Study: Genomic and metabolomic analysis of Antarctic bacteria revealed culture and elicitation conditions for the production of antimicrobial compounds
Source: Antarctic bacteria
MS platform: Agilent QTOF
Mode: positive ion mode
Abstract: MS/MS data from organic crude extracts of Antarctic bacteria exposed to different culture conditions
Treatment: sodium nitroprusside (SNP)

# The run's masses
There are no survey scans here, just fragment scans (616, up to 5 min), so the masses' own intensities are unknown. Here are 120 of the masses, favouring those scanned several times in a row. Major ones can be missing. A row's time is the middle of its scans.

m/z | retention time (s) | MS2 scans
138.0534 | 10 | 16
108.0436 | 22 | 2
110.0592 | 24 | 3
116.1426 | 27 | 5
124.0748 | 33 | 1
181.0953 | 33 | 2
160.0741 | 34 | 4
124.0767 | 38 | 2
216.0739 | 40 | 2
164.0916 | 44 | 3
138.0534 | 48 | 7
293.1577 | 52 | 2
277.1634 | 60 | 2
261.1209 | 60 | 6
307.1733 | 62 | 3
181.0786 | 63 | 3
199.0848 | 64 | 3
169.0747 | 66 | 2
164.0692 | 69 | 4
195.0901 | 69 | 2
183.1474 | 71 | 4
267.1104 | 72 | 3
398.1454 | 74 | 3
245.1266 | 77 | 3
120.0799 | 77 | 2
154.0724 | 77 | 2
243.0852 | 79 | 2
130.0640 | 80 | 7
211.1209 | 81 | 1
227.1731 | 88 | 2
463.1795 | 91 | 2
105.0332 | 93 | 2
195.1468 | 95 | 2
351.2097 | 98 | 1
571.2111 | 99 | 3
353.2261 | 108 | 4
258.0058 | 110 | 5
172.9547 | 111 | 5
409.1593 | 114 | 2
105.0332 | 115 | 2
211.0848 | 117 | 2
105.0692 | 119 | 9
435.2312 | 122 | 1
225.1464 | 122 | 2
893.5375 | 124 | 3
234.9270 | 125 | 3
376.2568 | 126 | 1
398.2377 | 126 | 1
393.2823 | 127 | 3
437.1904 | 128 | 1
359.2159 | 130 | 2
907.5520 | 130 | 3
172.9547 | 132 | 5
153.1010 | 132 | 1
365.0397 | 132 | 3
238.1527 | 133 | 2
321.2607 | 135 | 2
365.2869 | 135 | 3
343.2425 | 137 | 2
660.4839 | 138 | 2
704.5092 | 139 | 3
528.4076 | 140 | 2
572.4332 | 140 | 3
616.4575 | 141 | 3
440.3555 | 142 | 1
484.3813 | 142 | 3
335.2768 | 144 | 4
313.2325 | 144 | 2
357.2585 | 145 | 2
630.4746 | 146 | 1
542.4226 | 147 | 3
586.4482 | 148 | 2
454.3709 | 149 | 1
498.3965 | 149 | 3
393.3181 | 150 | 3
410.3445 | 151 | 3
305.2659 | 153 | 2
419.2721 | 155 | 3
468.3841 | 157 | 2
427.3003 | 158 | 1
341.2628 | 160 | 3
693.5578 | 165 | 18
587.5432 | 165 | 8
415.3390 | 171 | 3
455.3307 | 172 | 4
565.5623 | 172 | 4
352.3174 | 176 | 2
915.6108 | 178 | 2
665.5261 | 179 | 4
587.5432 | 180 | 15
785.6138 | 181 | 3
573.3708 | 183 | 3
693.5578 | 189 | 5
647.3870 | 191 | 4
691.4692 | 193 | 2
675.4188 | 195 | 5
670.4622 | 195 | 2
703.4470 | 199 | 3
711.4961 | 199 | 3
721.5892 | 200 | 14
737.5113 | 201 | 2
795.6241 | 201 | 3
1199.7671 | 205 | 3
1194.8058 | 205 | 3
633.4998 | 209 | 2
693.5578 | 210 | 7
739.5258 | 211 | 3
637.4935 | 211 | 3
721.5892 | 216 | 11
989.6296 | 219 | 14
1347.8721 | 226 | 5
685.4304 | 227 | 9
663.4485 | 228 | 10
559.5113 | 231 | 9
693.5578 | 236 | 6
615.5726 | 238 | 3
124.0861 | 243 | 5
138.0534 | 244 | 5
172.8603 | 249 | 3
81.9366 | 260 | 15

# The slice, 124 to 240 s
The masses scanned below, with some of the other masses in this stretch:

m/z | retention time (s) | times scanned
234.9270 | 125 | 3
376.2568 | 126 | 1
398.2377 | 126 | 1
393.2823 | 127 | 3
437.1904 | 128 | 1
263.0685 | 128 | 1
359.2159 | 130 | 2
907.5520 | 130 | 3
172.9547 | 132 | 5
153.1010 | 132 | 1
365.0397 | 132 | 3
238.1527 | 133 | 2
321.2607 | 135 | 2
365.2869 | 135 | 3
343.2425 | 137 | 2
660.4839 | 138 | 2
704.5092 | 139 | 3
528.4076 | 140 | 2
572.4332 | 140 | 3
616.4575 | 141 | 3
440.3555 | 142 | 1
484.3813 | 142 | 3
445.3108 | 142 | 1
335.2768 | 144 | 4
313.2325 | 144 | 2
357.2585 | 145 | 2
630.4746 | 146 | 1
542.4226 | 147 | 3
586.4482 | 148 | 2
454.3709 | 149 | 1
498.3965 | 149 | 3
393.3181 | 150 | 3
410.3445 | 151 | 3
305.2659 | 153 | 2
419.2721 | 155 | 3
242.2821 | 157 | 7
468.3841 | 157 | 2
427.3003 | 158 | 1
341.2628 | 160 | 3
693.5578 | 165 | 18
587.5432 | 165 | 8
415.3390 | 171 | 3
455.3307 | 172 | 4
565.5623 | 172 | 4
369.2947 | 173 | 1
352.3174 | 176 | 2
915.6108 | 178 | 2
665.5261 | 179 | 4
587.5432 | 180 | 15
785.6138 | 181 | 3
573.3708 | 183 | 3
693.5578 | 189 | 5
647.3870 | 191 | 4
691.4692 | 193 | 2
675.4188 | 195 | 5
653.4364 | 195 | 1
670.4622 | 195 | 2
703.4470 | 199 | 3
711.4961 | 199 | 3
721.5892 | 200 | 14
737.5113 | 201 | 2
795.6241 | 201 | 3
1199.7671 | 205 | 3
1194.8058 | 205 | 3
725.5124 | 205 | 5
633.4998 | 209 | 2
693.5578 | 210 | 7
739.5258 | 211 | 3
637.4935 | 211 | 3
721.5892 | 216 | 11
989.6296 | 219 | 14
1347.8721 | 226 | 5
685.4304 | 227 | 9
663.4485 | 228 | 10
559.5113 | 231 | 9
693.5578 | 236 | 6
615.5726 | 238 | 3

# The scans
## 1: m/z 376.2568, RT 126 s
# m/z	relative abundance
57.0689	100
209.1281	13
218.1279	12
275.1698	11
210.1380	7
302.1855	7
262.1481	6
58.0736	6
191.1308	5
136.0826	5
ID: Tentatively CC(C)(C)C(=O)Nc1cc(NC(=O)C(C)(C)C)cc(NC(=O)C(C)(C)C)c1 (C21H33N3O3, [M+H]+). Confidence 0.63.
Annotated peaks:
57.0689 C4H9+
209.1281 C11H17N2O2+
218.1279 C12H16N3O+
302.1855 C17H24N3O2+ (C4H10O lost)
Ranked candidates for C21H33N3O3 [M+H]+:
63% CC(C)(C)C(=O)Nc1cc(NC(=O)C(C)(C)C)cc(NC(=O)C(C)(C)C)c1
7% CC(C)CC(=O)Nc1cc(NC(=O)C(C)(C)C)cc(NC(=O)C(C)(C)C)c1
3% CC(C)(C)C(=O)Nc1cccc(NC(=O)C(C)(C)C)c1NC(=O)C(C)(C)C
3% CC(C)(C)C(=O)Nc1ccc(NC(=O)C(C)(C)C)c(NC(=O)C(C)(C)C)c1
24% not listed

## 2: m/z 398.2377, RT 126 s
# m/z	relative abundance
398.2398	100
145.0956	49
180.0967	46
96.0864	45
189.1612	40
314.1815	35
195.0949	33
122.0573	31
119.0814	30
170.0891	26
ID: Appears at about the same time as scan 1, and the two masses fit one molecule, C21H33N3O3, as [M+H]+ there and [M+Na]+ here. That would make the ion C21H33N3NaO3+.
Annotated peaks:
145.0956 C6H13N2O2+
170.0891 C5H13N3NaO2+
314.1815 C16H25N3NaO2+ (C5H8O lost)
398.2398 C21H33N3NaO3+ precursor

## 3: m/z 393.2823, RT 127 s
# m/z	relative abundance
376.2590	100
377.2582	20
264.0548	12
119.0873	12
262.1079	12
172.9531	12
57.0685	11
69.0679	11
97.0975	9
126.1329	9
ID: Elutes with scan 1, and together they fit one molecule, C21H33N3O3, as [M+H]+ there and [M+NH4]+ here. Tentatively CC(C)(C)C(=O)Nc1cc(NC(=O)C(C)(C)C)cc(NC(=O)C(C)(C)C)c1 (C21H33N3O3, [M+NH4]+). Confidence 0.59. Class: Benzene and substituted derivatives. This scan alone may not settle the call.
Annotated peaks:
57.0685 C4H9+
376.2590 C21H34N3O3+ (NH3 lost)
Ranked candidates for C21H33N3O3 [M+NH4]+:
59% CC(C)(C)C(=O)Nc1cc(NC(=O)C(C)(C)C)cc(NC(=O)C(C)(C)C)c1
4% N-[3,5-bis(2-methylbutanoylamino)phenyl]-2-methylbutanamide, CCC(C)C(=O)Nc1cc(NC(=O)C(C)CC)cc(NC(=O)C(C)CC)c1
37% not listed

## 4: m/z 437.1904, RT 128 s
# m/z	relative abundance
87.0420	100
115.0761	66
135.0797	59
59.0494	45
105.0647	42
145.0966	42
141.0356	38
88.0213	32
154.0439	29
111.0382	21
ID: Best ion formula, uncertain: C24H30NaO6+. This ion alone may not settle the call.

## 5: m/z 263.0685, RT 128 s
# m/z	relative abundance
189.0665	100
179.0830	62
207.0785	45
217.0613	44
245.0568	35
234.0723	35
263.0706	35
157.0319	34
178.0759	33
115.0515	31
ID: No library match. No confident formula. Mass differences fit H2O to 245.0568.

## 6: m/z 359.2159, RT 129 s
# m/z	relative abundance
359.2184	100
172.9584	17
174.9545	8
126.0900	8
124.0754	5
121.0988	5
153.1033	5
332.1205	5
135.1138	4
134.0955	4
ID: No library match. No confident formula. Low-mass fragments fit 153.1033 C8H13N2O+.

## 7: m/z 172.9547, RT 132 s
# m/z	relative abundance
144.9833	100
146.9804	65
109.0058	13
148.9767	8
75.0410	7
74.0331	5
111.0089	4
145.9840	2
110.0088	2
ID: Likely inorganic or metal-containing ion. Confidence 0.80.

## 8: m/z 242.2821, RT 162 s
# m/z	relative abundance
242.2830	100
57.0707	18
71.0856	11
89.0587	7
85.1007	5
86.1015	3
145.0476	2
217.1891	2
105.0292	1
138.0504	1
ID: The ion is C16H36N+. Confidence 0.98. Class: Organonitrogen compounds. This scan alone may not settle the call.
Annotated peaks:
57.0707 C4H9+
71.0856 C5H11+
85.1007 C6H13+
242.2830 C16H36N+ precursor

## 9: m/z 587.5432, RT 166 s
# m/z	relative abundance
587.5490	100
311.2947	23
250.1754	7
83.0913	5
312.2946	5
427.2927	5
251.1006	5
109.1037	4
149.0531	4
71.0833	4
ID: The ion is C36H72N2NaO2+. This ion alone may not settle the call.

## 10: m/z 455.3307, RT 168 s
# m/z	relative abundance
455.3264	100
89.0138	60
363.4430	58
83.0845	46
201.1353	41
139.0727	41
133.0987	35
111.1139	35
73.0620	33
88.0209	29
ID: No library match. No confident formula. Low-mass fragments fit 83.0845 C6H11+.

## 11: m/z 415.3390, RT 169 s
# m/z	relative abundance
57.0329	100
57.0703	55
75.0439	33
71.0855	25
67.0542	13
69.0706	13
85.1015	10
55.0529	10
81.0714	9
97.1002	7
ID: C24H47O5+; most likely C24H46O5 as [M+H]+. No structure assigned. Confidence 0.77. Class: Glycerolipids.
Annotated peaks:
55.0529 C4H7+
57.0329 C3H5O+
57.0703 C4H9+
67.0542 C5H7+
69.0706 C5H9+
71.0855 C5H11+
75.0439 C3H7O2+
85.1015 C6H13+
97.1002 C7H13+
Ranked candidates for C24H48O6 [M+H-H2O]+:
11% 3-(2,3-Dihydroxypropoxy)-2-hydroxypropyl stearate, CCCCCCCCCCCCCCCCCC(=O)OCC(O)COCC(O)CO
3% [2-(2,3-dihydroxypropoxy)-3-hydroxypropyl] octadecanoate, CCCCCCCCCCCCCCCCCC(=O)OCC(CO)OCC(O)CO
86% not listed

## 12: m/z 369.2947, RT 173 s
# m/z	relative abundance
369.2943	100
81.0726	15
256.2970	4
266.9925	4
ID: Likely siloxane background ion. This scan alone may not settle the call. Confidence 0.93.

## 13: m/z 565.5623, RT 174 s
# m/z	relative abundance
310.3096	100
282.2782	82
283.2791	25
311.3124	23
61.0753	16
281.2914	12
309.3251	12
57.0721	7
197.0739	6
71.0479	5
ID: Tentatively N-[2-(hexadecanoylamino)ethyl]octadecanamide, CCCCCCCCCCCCCCCCCC(=O)NCCNC(=O)CCCCCCCCCCCCCCC or a related isomer (C36H72N2O2, [M+H]+). Confidence 0.69.
Annotated peaks:
61.0753 C2H9N2+
71.0479 C4H7O+
281.2914 C18H37N2+
282.2782 C18H36NO+
309.3251 C20H41N2+
310.3096 C20H40NO+

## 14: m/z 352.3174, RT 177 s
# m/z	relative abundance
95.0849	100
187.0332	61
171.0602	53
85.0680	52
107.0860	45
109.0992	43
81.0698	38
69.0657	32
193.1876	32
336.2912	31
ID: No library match. No confident formula. Low-mass fragments fit 107.0860 C8H11+, 81.0698 C6H9+.

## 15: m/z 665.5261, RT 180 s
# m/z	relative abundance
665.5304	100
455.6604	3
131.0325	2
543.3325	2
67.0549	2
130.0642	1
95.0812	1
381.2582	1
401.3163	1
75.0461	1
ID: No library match. No confident formula. Low-mass fragments fit 67.0549 C5H7+.

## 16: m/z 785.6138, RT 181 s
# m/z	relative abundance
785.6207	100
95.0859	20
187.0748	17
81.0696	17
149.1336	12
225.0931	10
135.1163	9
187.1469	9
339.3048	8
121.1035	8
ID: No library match. No confident formula. Low-mass fragments fit 149.1336 C11H17+, 95.0859 C7H11+.

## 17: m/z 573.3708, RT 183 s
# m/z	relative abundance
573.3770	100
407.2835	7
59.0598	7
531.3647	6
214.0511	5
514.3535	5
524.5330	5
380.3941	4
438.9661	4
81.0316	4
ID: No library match. No confident formula. Mass differences fit C2H2O to 531.3647. Low-mass fragments fit 59.0598 C2H7N2+.

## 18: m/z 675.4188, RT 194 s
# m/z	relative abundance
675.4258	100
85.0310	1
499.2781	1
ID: Best ion formula, uncertain: C40H60NaO7+. This scan alone may not settle the call.

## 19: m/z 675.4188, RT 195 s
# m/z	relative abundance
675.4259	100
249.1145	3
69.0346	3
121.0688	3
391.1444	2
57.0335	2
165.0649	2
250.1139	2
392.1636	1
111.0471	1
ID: Best ion formula, uncertain: C40H60NaO7+. This scan alone may not settle the call.

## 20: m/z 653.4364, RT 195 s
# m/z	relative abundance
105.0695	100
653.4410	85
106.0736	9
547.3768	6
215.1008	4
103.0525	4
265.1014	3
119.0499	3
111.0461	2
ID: Best ion formula, uncertain: C40H61O7+. This ion alone may not settle the call. Confidence 0.74.
Annotated peaks:
105.0695 C8H9+
547.3768 C36H51O4+
653.4410 C40H61O7+ precursor

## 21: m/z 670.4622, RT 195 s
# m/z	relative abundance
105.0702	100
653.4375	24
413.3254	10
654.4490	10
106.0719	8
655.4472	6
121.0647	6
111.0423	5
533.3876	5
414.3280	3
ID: C40H64NO7+; most likely C40H60O7 as [M+NH4]+. No structure assigned. Confidence 0.75.
Annotated peaks:
105.0702 C8H9+
111.0423 C6H7O2+
121.0647 C8H9O+
413.3254 C24H45O5+
653.4375 C40H61O7+ (NH3 lost)
Ranked candidates for C40H60O7 [M+NH4]+:
48% CCCCCCCCCCCCCCCCCC(=O)OCC(O)C1OC(c2ccc(C)cc2)OC2COC(c3ccc(C)cc3)OC21
52% not listed

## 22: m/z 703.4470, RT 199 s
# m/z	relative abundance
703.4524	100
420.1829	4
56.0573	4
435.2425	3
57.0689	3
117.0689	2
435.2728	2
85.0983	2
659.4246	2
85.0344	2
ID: Best ion formula, uncertain: C42H64NaO7+. This scan alone may not settle the call.

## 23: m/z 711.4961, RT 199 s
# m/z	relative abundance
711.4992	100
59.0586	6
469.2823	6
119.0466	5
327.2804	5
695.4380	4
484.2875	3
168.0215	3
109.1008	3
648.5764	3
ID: Best ion formula, uncertain: C42H67N2O7+. This ion alone may not settle the call. Confidence 0.58.
Annotated peaks:
59.0586 C2H7N2+
109.1008 C8H13+
327.2804 C22H35N2+
711.4992 C42H67N2O7+ precursor

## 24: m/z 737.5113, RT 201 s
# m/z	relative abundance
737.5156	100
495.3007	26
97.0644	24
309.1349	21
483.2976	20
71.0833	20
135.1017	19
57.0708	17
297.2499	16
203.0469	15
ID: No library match. No confident formula. Low-mass fragments fit 57.0708 C4H9+.

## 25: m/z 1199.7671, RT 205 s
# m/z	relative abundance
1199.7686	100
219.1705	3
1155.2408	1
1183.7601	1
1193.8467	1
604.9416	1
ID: Tentatively Antioxidant 1010, CC(C)(C)c1cc(CCC(=O)OCC(COC(=O)CCc2cc(C(C)(C)C)c(O)c(C(C)(C)C)c2)(COC(=O)CCc2cc(C(C)(C)C)c(O)c(C(C)(C)C)c2)COC(=O)CCc2cc(C(C)(C)C)c(O)c(C(C)(C)C)c2)cc(C(C)(C)C)c1O (C73H108O12, [M+Na]+).

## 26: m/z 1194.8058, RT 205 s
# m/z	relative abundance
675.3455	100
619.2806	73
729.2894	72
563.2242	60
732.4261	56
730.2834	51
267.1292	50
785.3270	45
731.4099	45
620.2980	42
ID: Elutes with scan 25, and the two masses fit one molecule, C73H108O12, as [M+Na]+ there and [M+NH4]+ here. That would make the ion C73H112NO12+.
Annotated peaks:
675.3455 C40H51O9+
729.2894 C41H45O12+
730.2834 C40H44NO12+
731.4099 C44H59O9+

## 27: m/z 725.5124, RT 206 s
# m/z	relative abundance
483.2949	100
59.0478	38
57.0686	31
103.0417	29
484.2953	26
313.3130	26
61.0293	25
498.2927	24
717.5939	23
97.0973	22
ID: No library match. No confident formula. Low-mass fragments fit 61.0293 C2H5O2+, 59.0478 C3H7O+, 57.0686 C4H9+.

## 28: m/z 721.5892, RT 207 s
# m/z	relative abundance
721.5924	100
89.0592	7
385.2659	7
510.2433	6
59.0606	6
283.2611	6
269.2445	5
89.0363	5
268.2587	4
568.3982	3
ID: Best ion formula, uncertain: C51H77O2+. This scan alone may not settle the call.

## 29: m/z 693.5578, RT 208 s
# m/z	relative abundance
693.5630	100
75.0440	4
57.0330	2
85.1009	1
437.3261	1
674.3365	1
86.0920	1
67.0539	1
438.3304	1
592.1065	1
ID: C40H78NaO7+; most likely C40H78O7 as [M+Na]+. No structure assigned. This scan alone may not settle the call. Confidence 0.74.
Annotated peaks:
57.0330 C3H5O+
67.0539 C5H7+
75.0440 C3H7O2+
85.1009 C6H13+
437.3261 C24H46NaO5+
693.5630 C40H78NaO7+ precursor

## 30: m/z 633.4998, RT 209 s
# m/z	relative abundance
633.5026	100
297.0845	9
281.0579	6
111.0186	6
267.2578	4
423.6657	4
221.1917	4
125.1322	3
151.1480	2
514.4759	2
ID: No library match. No confident formula. Low-mass fragments fit 151.1480 C11H19+, 125.1322 C9H17+.

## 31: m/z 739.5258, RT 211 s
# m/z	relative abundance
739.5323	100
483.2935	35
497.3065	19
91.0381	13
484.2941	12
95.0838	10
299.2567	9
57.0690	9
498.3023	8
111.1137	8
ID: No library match. No confident formula. Low-mass fragments fit 91.0381 C3H7O3+, 57.0690 C4H9+.

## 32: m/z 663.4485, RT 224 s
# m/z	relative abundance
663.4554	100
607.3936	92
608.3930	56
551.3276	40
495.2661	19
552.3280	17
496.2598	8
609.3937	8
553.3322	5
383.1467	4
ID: Likely Tris(2,4-di-tert-butylphenyl)phosphate, CC(C)(C)c1ccc(OP(=O)(Oc2ccc(C(C)(C)C)cc2C(C)(C)C)Oc2ccc(C(C)(C)C)cc2C(C)(C)C)c(C(C)(C)C)c1 (C42H63O4P, [M+H]+). Confidence 0.88. Class: Organic phosphoric acids and derivatives.
Annotated peaks:
495.2661 C30H40O4P+
551.3276 C34H48O4P+
607.3936 C38H56O4P+ (C4H8 lost)
663.4554 C42H64O4P+ precursor
Ranked candidates for C42H63O4P [M+H]+:
88% Tris(2,4-di-tert-butylphenyl)phosphate, CC(C)(C)c1ccc(OP(=O)(Oc2ccc(C(C)(C)C)cc2C(C)(C)C)Oc2ccc(C(C)(C)C)cc2C(C)(C)C)c(C(C)(C)C)c1
12% not listed

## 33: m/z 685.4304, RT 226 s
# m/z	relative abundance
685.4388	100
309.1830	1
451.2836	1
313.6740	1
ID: Comes out with scan 32, and together they fit one molecule, C42H63O4P, as [M+H]+ there and [M+Na]+ here. The ion is then C42H63NaO4P+.

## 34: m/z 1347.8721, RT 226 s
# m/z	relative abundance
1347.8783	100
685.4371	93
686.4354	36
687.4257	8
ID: Appears at about the same time as scan 32, and the two masses fit one molecule, C42H63O4P, as [M+H]+ there and [2M+Na]+ here. The ion is then C84H126NaO8P2+.

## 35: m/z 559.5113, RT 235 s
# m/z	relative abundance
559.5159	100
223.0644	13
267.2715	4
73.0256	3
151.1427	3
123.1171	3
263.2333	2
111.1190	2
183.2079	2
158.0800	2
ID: The ion is C34H68N2NaO2+. This ion alone may not settle the call.

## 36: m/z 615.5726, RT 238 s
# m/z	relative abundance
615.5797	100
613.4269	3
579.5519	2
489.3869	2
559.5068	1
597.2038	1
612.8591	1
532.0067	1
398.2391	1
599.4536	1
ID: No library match. No confident formula. Mass differences fit 2 H2O to 579.5519, C4H8 to 559.5068.

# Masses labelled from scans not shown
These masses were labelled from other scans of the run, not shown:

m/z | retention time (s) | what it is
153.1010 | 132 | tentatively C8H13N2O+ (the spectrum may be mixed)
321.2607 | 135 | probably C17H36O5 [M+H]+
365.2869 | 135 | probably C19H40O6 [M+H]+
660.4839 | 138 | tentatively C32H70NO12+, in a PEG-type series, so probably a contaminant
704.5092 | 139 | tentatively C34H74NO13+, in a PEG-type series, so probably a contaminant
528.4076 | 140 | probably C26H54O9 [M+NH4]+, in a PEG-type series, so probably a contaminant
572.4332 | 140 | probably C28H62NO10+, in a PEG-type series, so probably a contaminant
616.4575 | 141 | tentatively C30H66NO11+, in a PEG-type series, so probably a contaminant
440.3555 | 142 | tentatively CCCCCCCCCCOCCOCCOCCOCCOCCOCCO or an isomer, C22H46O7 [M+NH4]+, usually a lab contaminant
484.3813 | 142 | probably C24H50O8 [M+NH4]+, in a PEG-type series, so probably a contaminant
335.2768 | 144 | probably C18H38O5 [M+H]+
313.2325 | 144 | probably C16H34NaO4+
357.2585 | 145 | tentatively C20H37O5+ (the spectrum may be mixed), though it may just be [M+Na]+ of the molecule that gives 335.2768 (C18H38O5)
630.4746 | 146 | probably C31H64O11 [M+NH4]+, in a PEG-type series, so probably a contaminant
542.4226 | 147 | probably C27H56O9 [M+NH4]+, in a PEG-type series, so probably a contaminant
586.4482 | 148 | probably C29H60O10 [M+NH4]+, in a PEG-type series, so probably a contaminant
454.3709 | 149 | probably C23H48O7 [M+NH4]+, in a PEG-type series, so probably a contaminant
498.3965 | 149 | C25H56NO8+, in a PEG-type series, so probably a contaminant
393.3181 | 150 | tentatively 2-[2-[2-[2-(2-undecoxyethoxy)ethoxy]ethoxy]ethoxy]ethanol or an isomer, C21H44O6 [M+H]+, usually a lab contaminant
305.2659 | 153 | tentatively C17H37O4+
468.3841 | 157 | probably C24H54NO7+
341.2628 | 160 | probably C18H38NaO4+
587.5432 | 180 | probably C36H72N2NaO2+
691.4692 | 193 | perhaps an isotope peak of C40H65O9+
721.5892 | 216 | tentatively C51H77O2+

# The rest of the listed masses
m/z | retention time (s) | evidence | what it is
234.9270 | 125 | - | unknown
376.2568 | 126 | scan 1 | tentatively CC(C)(C)C(=O)Nc1cc(NC(=O)C(C)(C)C)cc(NC(=O)C(C)(C)C)c1, C21H33N3O3 [M+H]+, usually a lab contaminant
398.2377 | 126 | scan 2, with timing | probably [M+Na]+ of the molecule that gives 376.2568 (C21H33N3O3), usually a lab contaminant
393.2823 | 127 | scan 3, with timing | probably [M+NH4]+ of the molecule that gives 376.2568 (C21H33N3O3), usually a lab contaminant
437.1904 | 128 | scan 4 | tentatively C24H30NaO6+
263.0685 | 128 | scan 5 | unknown
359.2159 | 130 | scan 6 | unknown
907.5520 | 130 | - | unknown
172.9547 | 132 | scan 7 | probably an inorganic or metal-containing ion
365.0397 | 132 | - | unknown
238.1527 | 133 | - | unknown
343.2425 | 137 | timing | probably [M+Na]+ of the molecule that gives 321.2607 (C17H36O5)
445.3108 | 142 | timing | probably [M+Na]+ of the molecule that gives 440.3555 (tentatively CCCCCCCCCCOCCOCCOCCOCCOCCOCCO or an isomer), usually a lab contaminant
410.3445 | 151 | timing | probably [M+NH4]+ of the molecule that gives 393.3181 (C21H44O6), usually a lab contaminant
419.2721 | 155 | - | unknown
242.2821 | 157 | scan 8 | probably C16H36N+
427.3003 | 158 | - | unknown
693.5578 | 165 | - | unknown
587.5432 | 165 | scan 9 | probably C36H72N2NaO2+
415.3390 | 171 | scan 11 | probably C24H46O5 [M+H]+
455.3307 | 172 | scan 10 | unknown
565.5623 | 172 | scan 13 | tentatively N-[2-(hexadecanoylamino)ethyl]octadecanamide or an isomer, C36H72N2O2 [M+H]+, usually a lab contaminant
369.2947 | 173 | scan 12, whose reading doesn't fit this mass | unknown
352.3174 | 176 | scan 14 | unknown
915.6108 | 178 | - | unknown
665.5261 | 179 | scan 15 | unknown
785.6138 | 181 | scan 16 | unknown
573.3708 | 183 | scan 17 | unknown
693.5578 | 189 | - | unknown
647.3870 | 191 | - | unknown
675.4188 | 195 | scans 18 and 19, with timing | probably [M+Na]+ of the molecule that gives 670.4622 (C40H60O7)
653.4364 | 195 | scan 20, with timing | probably [M+H]+ of the molecule that gives 670.4622 (C40H60O7)
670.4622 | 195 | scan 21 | probably C40H60O7 [M+NH4]+
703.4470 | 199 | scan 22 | tentatively C42H64NaO7+
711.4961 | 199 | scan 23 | tentatively C42H67N2O7+
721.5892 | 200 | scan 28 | tentatively C51H77O2+
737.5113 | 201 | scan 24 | unknown
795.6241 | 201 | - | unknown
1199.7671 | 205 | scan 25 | tentatively Antioxidant 1010, C73H108O12 [M+Na]+, usually a lab contaminant
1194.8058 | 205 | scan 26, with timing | probably [M+NH4]+ of the molecule that gives 1199.7671 (tentatively Antioxidant 1010), usually a lab contaminant
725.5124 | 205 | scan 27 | unknown
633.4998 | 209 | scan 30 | unknown
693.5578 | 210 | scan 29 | probably C40H78O7 [M+Na]+
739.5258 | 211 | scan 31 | unknown
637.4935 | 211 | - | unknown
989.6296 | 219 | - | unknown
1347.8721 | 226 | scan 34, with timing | probably [2M+Na]+ of the molecule that gives 663.4485 (likely Tris(2,4-di-tert-butylphenyl)phosphate), usually a lab contaminant
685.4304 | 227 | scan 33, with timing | probably [M+Na]+ of the molecule that gives 663.4485 (likely Tris(2,4-di-tert-butylphenyl)phosphate), usually a lab contaminant
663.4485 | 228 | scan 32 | likely Tris(2,4-di-tert-butylphenyl)phosphate, C42H63O4P [M+H]+, usually a lab contaminant
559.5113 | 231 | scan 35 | probably C34H68N2NaO2+
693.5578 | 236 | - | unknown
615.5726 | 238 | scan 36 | unknown

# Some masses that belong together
- At 126 s, 3 masses probably come from one molecule, tentatively CC(C)(C)C(=O)Nc1cc(NC(=O)C(C)(C)C)cc(NC(=O)C(C)(C)C)c1 (C21H33N3O3), usually a lab contaminant: 376.2568 [M+H]+, 398.2377 [M+Na]+ and 393.2823 [M+NH4]+.
- At 135 s, 2 masses probably come from one molecule, C17H36O5: 321.2607 [M+H]+ and 343.2425 [M+Na]+.
- At 142 s, 2 masses probably come from one molecule, tentatively CCCCCCCCCCOCCOCCOCCOCCOCCOCCO or an isomer (C22H46O7), usually a lab contaminant: 440.3555 [M+NH4]+ and 445.3108 [M+Na]+.
- At 150 s, 2 masses probably come from one molecule, tentatively 2-[2-[2-[2-(2-undecoxyethoxy)ethoxy]ethoxy]ethoxy]ethanol or an isomer (C21H44O6), usually a lab contaminant: 393.3181 [M+H]+ and 410.3445 [M+NH4]+.
- At 195 s, 3 masses probably come from one molecule, C40H60O7: 670.4622 [M+NH4]+, 653.4364 [M+H]+ and 675.4188 [M+Na]+.
- At 205 s, 2 masses probably come from one molecule, tentatively Antioxidant 1010 (C73H108O12), usually a lab contaminant: 1199.7671 [M+Na]+ and 1194.8058 [M+NH4]+.
- At 228 s, 3 masses probably come from one molecule, likely Tris(2,4-di-tert-butylphenyl)phosphate (C42H63O4P), usually a lab contaminant: 663.4485 [M+H]+, 685.4304 [M+Na]+ and 1347.8721 [2M+Na]+.